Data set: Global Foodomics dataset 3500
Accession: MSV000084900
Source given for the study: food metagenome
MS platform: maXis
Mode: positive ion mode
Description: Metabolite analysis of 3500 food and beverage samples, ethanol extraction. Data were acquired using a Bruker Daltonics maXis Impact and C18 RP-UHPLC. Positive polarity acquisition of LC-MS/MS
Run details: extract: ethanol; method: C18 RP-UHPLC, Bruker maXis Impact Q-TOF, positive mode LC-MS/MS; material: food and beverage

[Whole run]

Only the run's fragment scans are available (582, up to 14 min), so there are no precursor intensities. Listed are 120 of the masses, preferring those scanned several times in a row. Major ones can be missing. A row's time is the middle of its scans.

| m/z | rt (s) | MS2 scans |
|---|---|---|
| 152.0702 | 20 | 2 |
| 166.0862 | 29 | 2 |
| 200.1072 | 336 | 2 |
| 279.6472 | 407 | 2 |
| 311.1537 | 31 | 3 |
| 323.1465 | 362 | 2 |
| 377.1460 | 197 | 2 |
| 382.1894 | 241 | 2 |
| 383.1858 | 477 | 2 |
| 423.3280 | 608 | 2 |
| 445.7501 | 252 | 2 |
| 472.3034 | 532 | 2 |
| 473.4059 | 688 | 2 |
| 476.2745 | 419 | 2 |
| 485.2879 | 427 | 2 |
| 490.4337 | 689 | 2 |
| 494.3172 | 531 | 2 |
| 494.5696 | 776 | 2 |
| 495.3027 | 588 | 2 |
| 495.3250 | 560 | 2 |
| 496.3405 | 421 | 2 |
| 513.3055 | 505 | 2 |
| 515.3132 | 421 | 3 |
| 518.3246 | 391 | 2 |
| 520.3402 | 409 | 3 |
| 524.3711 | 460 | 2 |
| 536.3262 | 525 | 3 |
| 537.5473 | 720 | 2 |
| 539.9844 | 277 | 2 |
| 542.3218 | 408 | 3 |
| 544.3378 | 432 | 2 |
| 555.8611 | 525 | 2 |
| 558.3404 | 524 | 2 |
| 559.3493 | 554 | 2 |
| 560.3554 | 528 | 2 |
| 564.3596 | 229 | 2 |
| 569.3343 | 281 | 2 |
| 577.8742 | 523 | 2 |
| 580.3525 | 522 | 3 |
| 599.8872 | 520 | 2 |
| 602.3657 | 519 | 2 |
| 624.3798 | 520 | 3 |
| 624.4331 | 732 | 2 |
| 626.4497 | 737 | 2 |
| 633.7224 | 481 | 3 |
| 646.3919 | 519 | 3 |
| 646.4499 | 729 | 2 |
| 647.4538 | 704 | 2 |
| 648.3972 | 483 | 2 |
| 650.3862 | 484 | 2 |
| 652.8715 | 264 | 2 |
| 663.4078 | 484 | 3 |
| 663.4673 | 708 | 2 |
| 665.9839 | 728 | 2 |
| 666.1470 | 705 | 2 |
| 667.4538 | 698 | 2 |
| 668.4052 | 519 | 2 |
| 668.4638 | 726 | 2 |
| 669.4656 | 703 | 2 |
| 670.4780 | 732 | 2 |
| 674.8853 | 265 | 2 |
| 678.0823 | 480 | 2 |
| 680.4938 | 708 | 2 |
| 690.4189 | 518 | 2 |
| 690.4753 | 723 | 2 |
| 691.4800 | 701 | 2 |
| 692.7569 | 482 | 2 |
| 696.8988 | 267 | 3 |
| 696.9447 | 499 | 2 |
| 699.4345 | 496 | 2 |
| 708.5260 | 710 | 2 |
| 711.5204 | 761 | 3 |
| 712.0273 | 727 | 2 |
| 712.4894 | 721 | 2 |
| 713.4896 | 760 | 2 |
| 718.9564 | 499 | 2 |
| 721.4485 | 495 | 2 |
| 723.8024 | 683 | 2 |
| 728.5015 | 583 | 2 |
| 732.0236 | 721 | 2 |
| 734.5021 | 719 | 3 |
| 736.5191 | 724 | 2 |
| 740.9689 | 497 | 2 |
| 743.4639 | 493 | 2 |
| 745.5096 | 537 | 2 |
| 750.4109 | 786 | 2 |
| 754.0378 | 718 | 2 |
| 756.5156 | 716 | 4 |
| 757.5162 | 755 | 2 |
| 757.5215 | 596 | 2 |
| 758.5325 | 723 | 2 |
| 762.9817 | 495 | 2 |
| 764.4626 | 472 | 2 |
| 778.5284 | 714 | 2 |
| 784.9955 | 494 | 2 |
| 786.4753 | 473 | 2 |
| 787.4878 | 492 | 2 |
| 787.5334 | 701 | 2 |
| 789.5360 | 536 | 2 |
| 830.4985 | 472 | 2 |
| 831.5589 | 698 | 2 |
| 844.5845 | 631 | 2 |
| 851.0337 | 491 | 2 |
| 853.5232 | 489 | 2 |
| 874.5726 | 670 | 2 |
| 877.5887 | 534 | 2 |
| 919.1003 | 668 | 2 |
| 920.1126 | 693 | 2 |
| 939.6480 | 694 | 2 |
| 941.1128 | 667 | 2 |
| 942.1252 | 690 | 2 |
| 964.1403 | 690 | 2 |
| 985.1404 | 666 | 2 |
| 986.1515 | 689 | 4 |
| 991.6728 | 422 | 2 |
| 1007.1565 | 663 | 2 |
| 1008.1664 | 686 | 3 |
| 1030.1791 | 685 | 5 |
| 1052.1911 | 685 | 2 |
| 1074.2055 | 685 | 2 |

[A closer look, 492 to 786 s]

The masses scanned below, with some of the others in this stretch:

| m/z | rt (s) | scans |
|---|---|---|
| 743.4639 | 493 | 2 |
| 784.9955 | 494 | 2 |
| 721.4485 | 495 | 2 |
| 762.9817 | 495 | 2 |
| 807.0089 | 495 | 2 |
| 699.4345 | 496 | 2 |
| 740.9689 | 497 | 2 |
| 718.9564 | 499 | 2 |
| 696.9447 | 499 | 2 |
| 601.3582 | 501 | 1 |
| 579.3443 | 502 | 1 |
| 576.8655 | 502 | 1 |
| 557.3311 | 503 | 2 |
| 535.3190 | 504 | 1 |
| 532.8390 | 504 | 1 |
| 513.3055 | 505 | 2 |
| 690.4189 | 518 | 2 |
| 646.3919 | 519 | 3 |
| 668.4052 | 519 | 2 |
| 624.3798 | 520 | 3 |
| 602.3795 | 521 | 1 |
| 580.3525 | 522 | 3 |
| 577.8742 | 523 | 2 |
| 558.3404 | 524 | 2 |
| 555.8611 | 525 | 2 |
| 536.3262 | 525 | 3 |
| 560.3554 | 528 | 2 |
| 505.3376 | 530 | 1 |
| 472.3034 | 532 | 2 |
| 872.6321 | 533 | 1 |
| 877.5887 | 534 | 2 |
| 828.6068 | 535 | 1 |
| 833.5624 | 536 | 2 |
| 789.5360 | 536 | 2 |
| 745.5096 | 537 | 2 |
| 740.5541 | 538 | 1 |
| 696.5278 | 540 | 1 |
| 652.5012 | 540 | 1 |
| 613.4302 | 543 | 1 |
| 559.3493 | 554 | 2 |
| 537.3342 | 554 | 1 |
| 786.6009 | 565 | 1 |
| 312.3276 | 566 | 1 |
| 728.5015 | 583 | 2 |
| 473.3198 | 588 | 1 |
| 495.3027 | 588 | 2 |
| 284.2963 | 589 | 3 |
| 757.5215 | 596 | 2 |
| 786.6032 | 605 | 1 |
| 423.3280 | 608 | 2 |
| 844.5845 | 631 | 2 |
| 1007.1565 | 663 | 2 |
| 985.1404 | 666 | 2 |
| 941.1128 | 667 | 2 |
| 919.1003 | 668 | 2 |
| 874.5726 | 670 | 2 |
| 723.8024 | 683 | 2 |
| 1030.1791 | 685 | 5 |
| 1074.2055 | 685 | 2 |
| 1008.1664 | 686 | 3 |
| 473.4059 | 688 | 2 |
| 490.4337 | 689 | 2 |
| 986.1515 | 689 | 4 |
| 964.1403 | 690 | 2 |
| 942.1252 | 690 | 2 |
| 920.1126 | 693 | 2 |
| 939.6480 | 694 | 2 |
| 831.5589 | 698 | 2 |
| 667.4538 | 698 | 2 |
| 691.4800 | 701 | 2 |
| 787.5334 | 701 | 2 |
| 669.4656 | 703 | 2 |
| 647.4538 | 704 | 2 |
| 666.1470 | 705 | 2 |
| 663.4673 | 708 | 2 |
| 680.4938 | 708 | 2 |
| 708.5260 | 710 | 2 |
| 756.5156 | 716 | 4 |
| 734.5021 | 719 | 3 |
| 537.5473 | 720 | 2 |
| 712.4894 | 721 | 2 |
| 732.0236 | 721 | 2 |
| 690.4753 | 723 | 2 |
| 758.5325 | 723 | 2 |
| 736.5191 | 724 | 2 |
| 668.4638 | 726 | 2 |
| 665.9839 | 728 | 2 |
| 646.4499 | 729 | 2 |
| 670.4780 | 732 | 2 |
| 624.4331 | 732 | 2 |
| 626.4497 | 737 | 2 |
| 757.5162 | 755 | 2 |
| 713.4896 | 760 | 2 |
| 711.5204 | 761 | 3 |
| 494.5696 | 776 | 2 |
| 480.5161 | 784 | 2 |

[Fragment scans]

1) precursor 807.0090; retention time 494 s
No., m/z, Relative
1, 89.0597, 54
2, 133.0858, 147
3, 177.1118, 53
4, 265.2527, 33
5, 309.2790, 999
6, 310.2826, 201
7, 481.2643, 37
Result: By mass alone: 89.0597 C4H9O2+. No confident formula. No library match.

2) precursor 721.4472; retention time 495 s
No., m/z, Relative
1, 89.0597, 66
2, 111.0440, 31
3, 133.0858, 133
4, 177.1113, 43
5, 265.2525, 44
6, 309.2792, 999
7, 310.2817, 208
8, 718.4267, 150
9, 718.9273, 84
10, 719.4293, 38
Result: By mass alone: 89.0597 C4H9O2+. No confident formula. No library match.

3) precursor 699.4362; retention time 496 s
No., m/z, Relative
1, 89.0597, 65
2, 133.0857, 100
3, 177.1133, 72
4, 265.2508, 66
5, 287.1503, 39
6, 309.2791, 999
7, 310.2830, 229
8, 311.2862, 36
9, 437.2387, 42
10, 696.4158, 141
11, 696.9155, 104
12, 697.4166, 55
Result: By mass alone: 89.0597 C4H9O2+. No confident formula. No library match.

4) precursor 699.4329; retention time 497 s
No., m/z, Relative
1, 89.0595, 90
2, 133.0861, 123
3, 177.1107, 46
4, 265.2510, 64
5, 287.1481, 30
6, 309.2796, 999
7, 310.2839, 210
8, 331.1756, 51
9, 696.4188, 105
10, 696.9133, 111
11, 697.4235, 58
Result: By mass alone: 89.0595 C4H9O2+. No confident formula. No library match.

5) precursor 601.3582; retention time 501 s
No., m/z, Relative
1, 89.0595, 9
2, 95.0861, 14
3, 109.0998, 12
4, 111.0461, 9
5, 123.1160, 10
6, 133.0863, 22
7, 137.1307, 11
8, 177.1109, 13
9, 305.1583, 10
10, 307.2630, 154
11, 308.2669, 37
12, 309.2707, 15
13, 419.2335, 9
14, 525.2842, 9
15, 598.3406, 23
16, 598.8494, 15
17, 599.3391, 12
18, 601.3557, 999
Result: By mass alone: 89.0595 C4H9O2+. No confident formula. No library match.

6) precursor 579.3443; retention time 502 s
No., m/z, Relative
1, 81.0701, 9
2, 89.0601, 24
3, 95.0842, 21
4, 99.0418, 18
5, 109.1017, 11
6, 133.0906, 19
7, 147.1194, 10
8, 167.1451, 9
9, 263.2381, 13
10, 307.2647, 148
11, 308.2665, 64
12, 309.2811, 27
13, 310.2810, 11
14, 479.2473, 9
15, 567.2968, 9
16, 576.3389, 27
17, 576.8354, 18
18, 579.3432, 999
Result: By mass alone: 89.0601 C4H9O2+, 81.0701 C6H9+. Possible markers: 89.0601 (polyethylene glycol unit). No confident formula. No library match.

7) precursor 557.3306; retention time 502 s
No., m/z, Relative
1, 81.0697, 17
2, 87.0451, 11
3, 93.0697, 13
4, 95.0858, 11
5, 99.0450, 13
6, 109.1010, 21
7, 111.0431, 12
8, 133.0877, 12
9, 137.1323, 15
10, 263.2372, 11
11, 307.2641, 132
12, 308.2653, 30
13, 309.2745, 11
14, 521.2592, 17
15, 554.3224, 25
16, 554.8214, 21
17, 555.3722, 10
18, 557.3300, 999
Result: By mass alone: 137.1323 C10H17+, 109.1010 C8H13+, 95.0858 C7H11+, 93.0697 C7H9+, 81.0697 C6H9+. No confident formula. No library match.

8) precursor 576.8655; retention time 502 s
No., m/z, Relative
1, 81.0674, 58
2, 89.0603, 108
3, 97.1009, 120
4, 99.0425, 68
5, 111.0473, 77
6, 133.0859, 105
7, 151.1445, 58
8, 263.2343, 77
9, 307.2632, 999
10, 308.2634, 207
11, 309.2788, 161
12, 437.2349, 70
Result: By mass alone: 97.1009 C7H13+. No confident formula. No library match.

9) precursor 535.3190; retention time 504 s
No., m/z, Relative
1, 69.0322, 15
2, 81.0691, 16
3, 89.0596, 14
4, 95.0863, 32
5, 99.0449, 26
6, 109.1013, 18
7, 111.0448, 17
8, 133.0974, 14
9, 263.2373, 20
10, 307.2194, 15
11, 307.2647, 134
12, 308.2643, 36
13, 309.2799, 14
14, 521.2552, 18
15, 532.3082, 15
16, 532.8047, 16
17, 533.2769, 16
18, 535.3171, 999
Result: By mass alone: 109.1013 C8H13+, 89.0596 C4H9O2+. No confident formula. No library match.

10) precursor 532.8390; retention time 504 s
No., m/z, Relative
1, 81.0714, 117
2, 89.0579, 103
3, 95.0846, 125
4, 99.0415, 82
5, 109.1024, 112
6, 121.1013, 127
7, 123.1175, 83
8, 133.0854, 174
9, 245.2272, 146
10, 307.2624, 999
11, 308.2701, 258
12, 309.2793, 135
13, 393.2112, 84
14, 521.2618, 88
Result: By mass alone: 121.1013 C9H13+. No confident formula. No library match.

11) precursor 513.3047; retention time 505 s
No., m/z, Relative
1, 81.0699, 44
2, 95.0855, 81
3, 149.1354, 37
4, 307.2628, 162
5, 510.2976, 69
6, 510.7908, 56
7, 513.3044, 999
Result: By mass alone: 95.0855 C7H11+, 81.0699 C6H9+. No confident formula. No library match.

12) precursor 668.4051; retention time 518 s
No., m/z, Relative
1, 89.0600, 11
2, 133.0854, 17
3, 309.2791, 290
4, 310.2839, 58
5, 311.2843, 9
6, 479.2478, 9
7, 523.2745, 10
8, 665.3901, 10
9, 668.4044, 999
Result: No confident formula. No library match.

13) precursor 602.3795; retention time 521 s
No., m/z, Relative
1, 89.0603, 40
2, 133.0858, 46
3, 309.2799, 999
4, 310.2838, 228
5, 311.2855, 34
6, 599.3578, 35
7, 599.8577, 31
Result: Tentative composition C29H58NNaO8P+. This ion alone may not settle the call.

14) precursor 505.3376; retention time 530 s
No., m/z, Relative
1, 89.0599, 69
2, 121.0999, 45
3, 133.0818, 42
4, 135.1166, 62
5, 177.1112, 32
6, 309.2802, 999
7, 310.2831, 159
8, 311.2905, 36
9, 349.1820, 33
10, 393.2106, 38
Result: By mass alone: 135.1166 C10H15+, 89.0599 C4H9O2+. No confident formula. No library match.

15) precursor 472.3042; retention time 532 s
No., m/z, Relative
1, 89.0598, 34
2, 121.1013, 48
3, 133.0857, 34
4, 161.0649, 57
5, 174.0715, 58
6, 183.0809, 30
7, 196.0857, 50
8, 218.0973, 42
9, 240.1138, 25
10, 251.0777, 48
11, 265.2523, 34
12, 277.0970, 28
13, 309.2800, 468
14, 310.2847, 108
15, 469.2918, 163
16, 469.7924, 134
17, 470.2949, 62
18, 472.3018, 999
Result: Tentative composition C26H43NNaO5+. This ion alone may not settle the call.

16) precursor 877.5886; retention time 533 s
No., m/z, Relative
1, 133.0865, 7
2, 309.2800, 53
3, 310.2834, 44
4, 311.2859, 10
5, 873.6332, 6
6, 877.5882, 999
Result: Tentative composition C44H86NaO15+. This ion alone may not settle the call.

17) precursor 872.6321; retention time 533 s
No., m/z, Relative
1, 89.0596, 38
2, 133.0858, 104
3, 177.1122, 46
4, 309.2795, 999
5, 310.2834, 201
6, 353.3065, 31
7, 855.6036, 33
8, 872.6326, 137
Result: C44H90NO15+; most likely C44H86O15 as [M+NH4]+. No structure assigned.
Annotated peaks:
- 872.6326 C44H90NO15+ precursor
- 309.2795 C20H37O2+
- 177.1122 C8H17O4+
Structure candidates for C44H86O15 [M+NH4]+, most likely first:
- CCCCCCCCC=CCCCCCCCC(=O)OCCOCCOCCOCCOCCOCCOCCOCCOCCOCCOCCOCCOCCO (in silico), p=20%
- not listed, p=80%

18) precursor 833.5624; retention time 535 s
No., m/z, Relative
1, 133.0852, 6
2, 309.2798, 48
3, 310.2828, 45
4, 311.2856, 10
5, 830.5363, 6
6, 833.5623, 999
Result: Tentative composition C42H82NaO14+. This ion alone may not settle the call.

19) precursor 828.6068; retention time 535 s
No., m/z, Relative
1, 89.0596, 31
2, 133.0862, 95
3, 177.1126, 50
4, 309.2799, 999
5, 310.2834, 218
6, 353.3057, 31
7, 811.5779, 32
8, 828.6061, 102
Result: Tentative composition C42H86NO14+. This spectrum alone may not be enough to confirm it.

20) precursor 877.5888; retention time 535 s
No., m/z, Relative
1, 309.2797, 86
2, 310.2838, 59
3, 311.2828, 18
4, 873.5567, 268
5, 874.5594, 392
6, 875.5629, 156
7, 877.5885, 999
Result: Elutes with scan 17, and the two masses fit one molecule, C44H86O15, as [M+NH4]+ there and [M+Na]+ here. That would make the ion C44H86NaO15+.

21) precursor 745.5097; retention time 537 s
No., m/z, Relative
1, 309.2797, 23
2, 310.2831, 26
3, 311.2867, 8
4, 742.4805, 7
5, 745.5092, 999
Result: Ion formula C38H74NaO12+; adduct and structure open. This ion alone may not settle the call.

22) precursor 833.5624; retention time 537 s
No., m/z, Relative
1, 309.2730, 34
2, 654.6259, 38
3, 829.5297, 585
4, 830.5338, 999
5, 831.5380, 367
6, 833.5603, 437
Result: Tentative composition C42H82NaO14+. This ion alone may not settle the call.

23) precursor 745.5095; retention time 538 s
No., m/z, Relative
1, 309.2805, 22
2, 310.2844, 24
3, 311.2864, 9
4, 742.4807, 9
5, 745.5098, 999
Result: Ion formula C38H74NaO12+; adduct and structure open. This ion alone may not settle the call.

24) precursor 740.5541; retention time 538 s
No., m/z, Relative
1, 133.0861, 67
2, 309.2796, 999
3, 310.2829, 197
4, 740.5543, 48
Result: C38H78NO12+; most likely C38H74O12 as [M+NH4]+. No structure assigned.

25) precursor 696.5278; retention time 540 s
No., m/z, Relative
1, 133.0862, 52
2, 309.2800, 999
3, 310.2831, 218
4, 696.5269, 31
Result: Tentative composition C36H74NO11+. A better scan would help confirm this.

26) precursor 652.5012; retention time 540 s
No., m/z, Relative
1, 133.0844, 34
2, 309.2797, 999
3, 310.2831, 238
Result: Ion formula C34H70NO10+; adduct and structure open.

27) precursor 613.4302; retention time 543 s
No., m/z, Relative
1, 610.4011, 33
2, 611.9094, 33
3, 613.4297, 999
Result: Tentative composition C32H62NaO9+. This ion alone may not settle the call.

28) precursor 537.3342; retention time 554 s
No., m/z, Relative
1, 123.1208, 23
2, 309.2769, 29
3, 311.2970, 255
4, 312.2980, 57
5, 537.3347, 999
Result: Tentative composition C32H50KO4+. This ion alone may not settle the call.

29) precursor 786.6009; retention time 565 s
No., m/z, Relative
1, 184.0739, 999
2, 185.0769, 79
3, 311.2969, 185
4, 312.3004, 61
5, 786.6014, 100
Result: phosphatidylcholine; PC 36:2; C44H84NO8P; [M+H]+. Sum composition; the individual chains are not resolved.
Annotated peaks:
- 786.6014 C44H85NO8P+ precursor
- 184.0739 C5H15NO4P+

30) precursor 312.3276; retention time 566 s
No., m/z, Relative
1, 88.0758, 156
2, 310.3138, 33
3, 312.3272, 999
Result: C20H42NO+; most likely C20H41NO as [M+H]+. No structure assigned.
Annotated peaks:
- 312.3272 C20H42NO+ precursor
- 88.0758 C4H10NO+
Structure candidates for C20H41NO [M+H]+, most likely first:
- 4-hexadecylmorpholine, CCCCCCCCCCCCCCCCN1CCOCC1, p=34%
- not listed, p=66%

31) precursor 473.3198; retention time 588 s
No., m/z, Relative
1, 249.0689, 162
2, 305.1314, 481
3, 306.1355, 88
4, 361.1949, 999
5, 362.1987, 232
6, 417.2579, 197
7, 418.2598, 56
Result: Tentative formulas, best first: C28H45N2O2S+ 0.27. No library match.

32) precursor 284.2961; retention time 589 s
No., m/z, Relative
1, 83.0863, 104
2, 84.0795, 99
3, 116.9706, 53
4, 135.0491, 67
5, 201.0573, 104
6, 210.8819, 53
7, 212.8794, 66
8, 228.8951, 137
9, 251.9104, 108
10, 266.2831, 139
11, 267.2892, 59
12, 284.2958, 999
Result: Ion formula C18H38NO+; adduct and structure open. A better scan would help confirm this.

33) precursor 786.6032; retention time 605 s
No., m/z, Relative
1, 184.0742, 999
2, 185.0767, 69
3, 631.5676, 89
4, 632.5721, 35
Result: phosphatidylcholine; PC 36:2; C44H84NO8P; [M+H]+.

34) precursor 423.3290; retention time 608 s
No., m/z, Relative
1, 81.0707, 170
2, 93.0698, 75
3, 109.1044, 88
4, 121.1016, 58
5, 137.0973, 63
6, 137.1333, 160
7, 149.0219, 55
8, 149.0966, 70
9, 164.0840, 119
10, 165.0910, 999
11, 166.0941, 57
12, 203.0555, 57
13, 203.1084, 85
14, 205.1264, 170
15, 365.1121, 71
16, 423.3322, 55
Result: By mass alone: 165.0910 C10H13O2+, 121.1016 C9H13+, 93.0698 C7H9+. No confident formula. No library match.

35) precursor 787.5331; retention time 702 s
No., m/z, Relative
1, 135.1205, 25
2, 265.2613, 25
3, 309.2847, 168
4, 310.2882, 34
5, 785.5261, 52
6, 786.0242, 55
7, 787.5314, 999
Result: Tentative composition C42H77NO10P+. The selected precursor is its M+1 isotope peak.

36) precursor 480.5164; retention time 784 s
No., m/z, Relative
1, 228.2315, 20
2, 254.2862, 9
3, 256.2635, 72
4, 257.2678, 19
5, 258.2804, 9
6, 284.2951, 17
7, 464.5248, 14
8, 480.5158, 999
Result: Tentatively N-hexadecylhexadecanamide, CCCCCCCCCCCCCCCCNC(=O)CCCCCCCCCCCCCCC or a related isomer (C32H65NO, [M+H]+).
Annotated peaks:
- 480.5158 C32H66NO+ precursor
- 284.2951 C18H38NO+
- 256.2635 C16H34NO+
- 228.2315 C14H30NO+

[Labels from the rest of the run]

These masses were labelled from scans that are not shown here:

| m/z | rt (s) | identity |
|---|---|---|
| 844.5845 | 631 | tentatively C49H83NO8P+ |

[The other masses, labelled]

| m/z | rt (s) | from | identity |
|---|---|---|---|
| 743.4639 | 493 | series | likely a PEG-type polymer or detergent, in a series 44.026 Da apart in neutral mass |
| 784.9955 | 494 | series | likely a PEG-type polymer or detergent, in a series 44.026 Da apart in neutral mass |
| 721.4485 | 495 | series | likely a PEG-type polymer or detergent, in a series 44.026 Da apart in neutral mass |
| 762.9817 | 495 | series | likely a PEG-type polymer or detergent, in a series 44.026 Da apart in neutral mass |
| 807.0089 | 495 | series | likely a PEG-type polymer or detergent, in a series 44.026 Da apart in neutral mass |
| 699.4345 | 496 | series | likely a PEG-type polymer or detergent, in a series 44.026 Da apart in neutral mass |
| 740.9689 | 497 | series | likely a PEG-type polymer or detergent, in a series 44.026 Da apart in neutral mass |
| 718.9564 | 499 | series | likely a PEG-type polymer or detergent, in a series 44.026 Da apart in neutral mass |
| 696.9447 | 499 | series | likely a PEG-type polymer or detergent, in a series 44.026 Da apart in neutral mass |
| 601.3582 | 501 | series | likely a PEG-type polymer or detergent, in a series 44.026 Da apart in neutral mass |
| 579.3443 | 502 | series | likely a PEG-type polymer or detergent, in a series 44.026 Da apart in neutral mass |
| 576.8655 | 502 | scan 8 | unassigned |
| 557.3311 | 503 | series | likely a PEG-type polymer or detergent, in a series 44.026 Da apart in neutral mass |
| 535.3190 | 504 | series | likely a PEG-type polymer or detergent, in a series 44.026 Da apart in neutral mass |
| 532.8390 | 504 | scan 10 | unassigned |
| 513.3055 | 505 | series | likely a PEG-type polymer or detergent, in a series 44.026 Da apart in neutral mass |
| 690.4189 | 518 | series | likely a PEG-type polymer or detergent, in a series 44.026 Da apart in neutral mass |
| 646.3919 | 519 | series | likely a PEG-type polymer or detergent, in a series 44.026 Da apart in neutral mass |
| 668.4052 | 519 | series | likely a PEG-type polymer or detergent, in a series 44.026 Da apart in neutral mass |
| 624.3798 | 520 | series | likely a PEG-type polymer or detergent, in a series 44.026 Da apart in neutral mass |
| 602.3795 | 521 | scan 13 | tentatively C29H58NNaO8P+ |
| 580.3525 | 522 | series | likely a PEG-type polymer or detergent, in a series 44.026 Da apart in neutral mass |
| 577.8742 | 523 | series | likely a PEG-type polymer or detergent, in a series 44.026 Da apart in neutral mass |
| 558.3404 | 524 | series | likely a PEG-type polymer or detergent, in a series 44.026 Da apart in neutral mass |
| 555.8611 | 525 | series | likely a PEG-type polymer or detergent, in a series 44.026 Da apart in neutral mass |
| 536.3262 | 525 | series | likely a PEG-type polymer or detergent, in a series 44.026 Da apart in neutral mass |
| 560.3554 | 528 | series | likely a PEG-type polymer or detergent, in a series 44.026 Da apart in neutral mass |
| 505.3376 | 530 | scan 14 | unassigned |
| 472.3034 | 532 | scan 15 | tentatively C26H43NNaO5+, in a PEG-type series, so probably a contaminant |
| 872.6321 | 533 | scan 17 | probably C44H86O15 [M+NH4]+ |
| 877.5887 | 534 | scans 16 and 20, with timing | probably [M+Na]+ of the molecule that gives 872.6321 (C44H86O15) |
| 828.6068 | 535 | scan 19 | tentatively C42H86NO14+ |
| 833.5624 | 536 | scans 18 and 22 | tentatively C42H82NaO14+ |
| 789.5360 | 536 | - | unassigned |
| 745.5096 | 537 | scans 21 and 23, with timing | probably [M+Na]+ of the molecule that gives 740.5541 (C38H74O12) |
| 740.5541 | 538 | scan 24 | probably C38H74O12 [M+NH4]+ |
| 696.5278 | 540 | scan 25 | tentatively C36H74NO11+ |
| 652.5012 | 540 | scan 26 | probably C34H70NO10+ |
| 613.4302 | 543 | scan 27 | tentatively C32H62NaO9+ |
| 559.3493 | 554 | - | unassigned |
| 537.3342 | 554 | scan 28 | tentatively C32H50KO4+ |
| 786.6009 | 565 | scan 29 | PC 36:2, C44H84NO8P [M+H]+ |
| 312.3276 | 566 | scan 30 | probably C20H41NO [M+H]+ |
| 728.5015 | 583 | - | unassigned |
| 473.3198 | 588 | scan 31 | unassigned |
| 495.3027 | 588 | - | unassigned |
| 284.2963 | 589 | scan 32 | probably C18H38NO+ |
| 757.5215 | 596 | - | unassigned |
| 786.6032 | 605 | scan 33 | PC 36:2, C44H84NO8P [M+H]+ |
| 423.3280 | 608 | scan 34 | unassigned |
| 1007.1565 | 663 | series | likely a PEG-type polymer or detergent, in a series 44.026 Da apart in neutral mass |
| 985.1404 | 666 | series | likely a PEG-type polymer or detergent, in a series 44.026 Da apart in neutral mass |
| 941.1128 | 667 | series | likely a PEG-type polymer or detergent, in a series 44.026 Da apart in neutral mass |
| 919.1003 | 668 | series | likely a PEG-type polymer or detergent, in a series 44.026 Da apart in neutral mass |
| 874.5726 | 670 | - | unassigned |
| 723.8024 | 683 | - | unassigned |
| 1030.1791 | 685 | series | likely a PEG-type polymer or detergent, in a series 44.026 Da apart in neutral mass |
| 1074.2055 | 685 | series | likely a PEG-type polymer or detergent, in a series 44.026 Da apart in neutral mass |
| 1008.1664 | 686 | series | likely a PEG-type polymer or detergent, in a series 44.026 Da apart in neutral mass |
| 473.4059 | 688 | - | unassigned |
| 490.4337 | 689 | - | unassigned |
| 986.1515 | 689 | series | likely a PEG-type polymer or detergent, in a series 44.026 Da apart in neutral mass |
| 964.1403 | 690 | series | likely a PEG-type polymer or detergent, in a series 44.026 Da apart in neutral mass |
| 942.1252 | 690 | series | likely a PEG-type polymer or detergent, in a series 44.026 Da apart in neutral mass |
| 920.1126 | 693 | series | likely a PEG-type polymer or detergent, in a series 44.026 Da apart in neutral mass |
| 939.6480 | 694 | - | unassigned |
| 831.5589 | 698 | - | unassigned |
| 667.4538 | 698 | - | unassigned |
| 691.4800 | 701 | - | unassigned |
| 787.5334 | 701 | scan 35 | perhaps an isotope peak of C42H77NO10P+ |
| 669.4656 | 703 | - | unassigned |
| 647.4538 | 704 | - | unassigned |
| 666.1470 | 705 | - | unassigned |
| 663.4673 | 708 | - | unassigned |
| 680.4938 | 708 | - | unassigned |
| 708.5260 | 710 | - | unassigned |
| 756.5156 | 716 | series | likely a PEG-type polymer or detergent, in a series 44.026 Da apart in neutral mass |
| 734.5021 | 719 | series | likely a PEG-type polymer or detergent, in a series 44.026 Da apart in neutral mass |
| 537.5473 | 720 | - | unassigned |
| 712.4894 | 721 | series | likely a PEG-type polymer or detergent, in a series 44.026 Da apart in neutral mass |
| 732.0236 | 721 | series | likely a PEG-type polymer or detergent, in a series 44.026 Da apart in neutral mass |
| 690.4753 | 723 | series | likely a PEG-type polymer or detergent, in a series 44.026 Da apart in neutral mass |
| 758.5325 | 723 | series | likely a PEG-type polymer or detergent, in a series 44.026 Da apart in neutral mass |
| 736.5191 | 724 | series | likely a PEG-type polymer or detergent, in a series 44.026 Da apart in neutral mass |
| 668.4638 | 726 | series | likely a PEG-type polymer or detergent, in a series 44.026 Da apart in neutral mass |
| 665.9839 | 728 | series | likely a PEG-type polymer or detergent, in a series 44.026 Da apart in neutral mass |
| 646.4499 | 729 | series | likely a PEG-type polymer or detergent, in a series 44.026 Da apart in neutral mass |
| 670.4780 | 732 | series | likely a PEG-type polymer or detergent, in a series 44.026 Da apart in neutral mass |
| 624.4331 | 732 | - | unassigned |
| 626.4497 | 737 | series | likely a PEG-type polymer or detergent, in a series 44.026 Da apart in neutral mass |
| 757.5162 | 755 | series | likely a PEG-type polymer or detergent, in a series 44.026 Da apart in neutral mass |
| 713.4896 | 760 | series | likely a PEG-type polymer or detergent, in a series 44.026 Da apart in neutral mass |
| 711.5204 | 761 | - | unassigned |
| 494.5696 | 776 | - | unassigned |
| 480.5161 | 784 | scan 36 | tentatively N-hexadecylhexadecanamide or an isomer, C32H65NO [M+H]+, usually a lab contaminant |

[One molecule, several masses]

- At 533 s, 2 masses probably come from one molecule, C44H86O15: 872.6321 [M+NH4]+ and 877.5887 [M+Na]+.
- At 538 s, 2 masses probably come from one molecule, C38H74O12: 740.5541 [M+NH4]+ and 745.5096 [M+Na]+.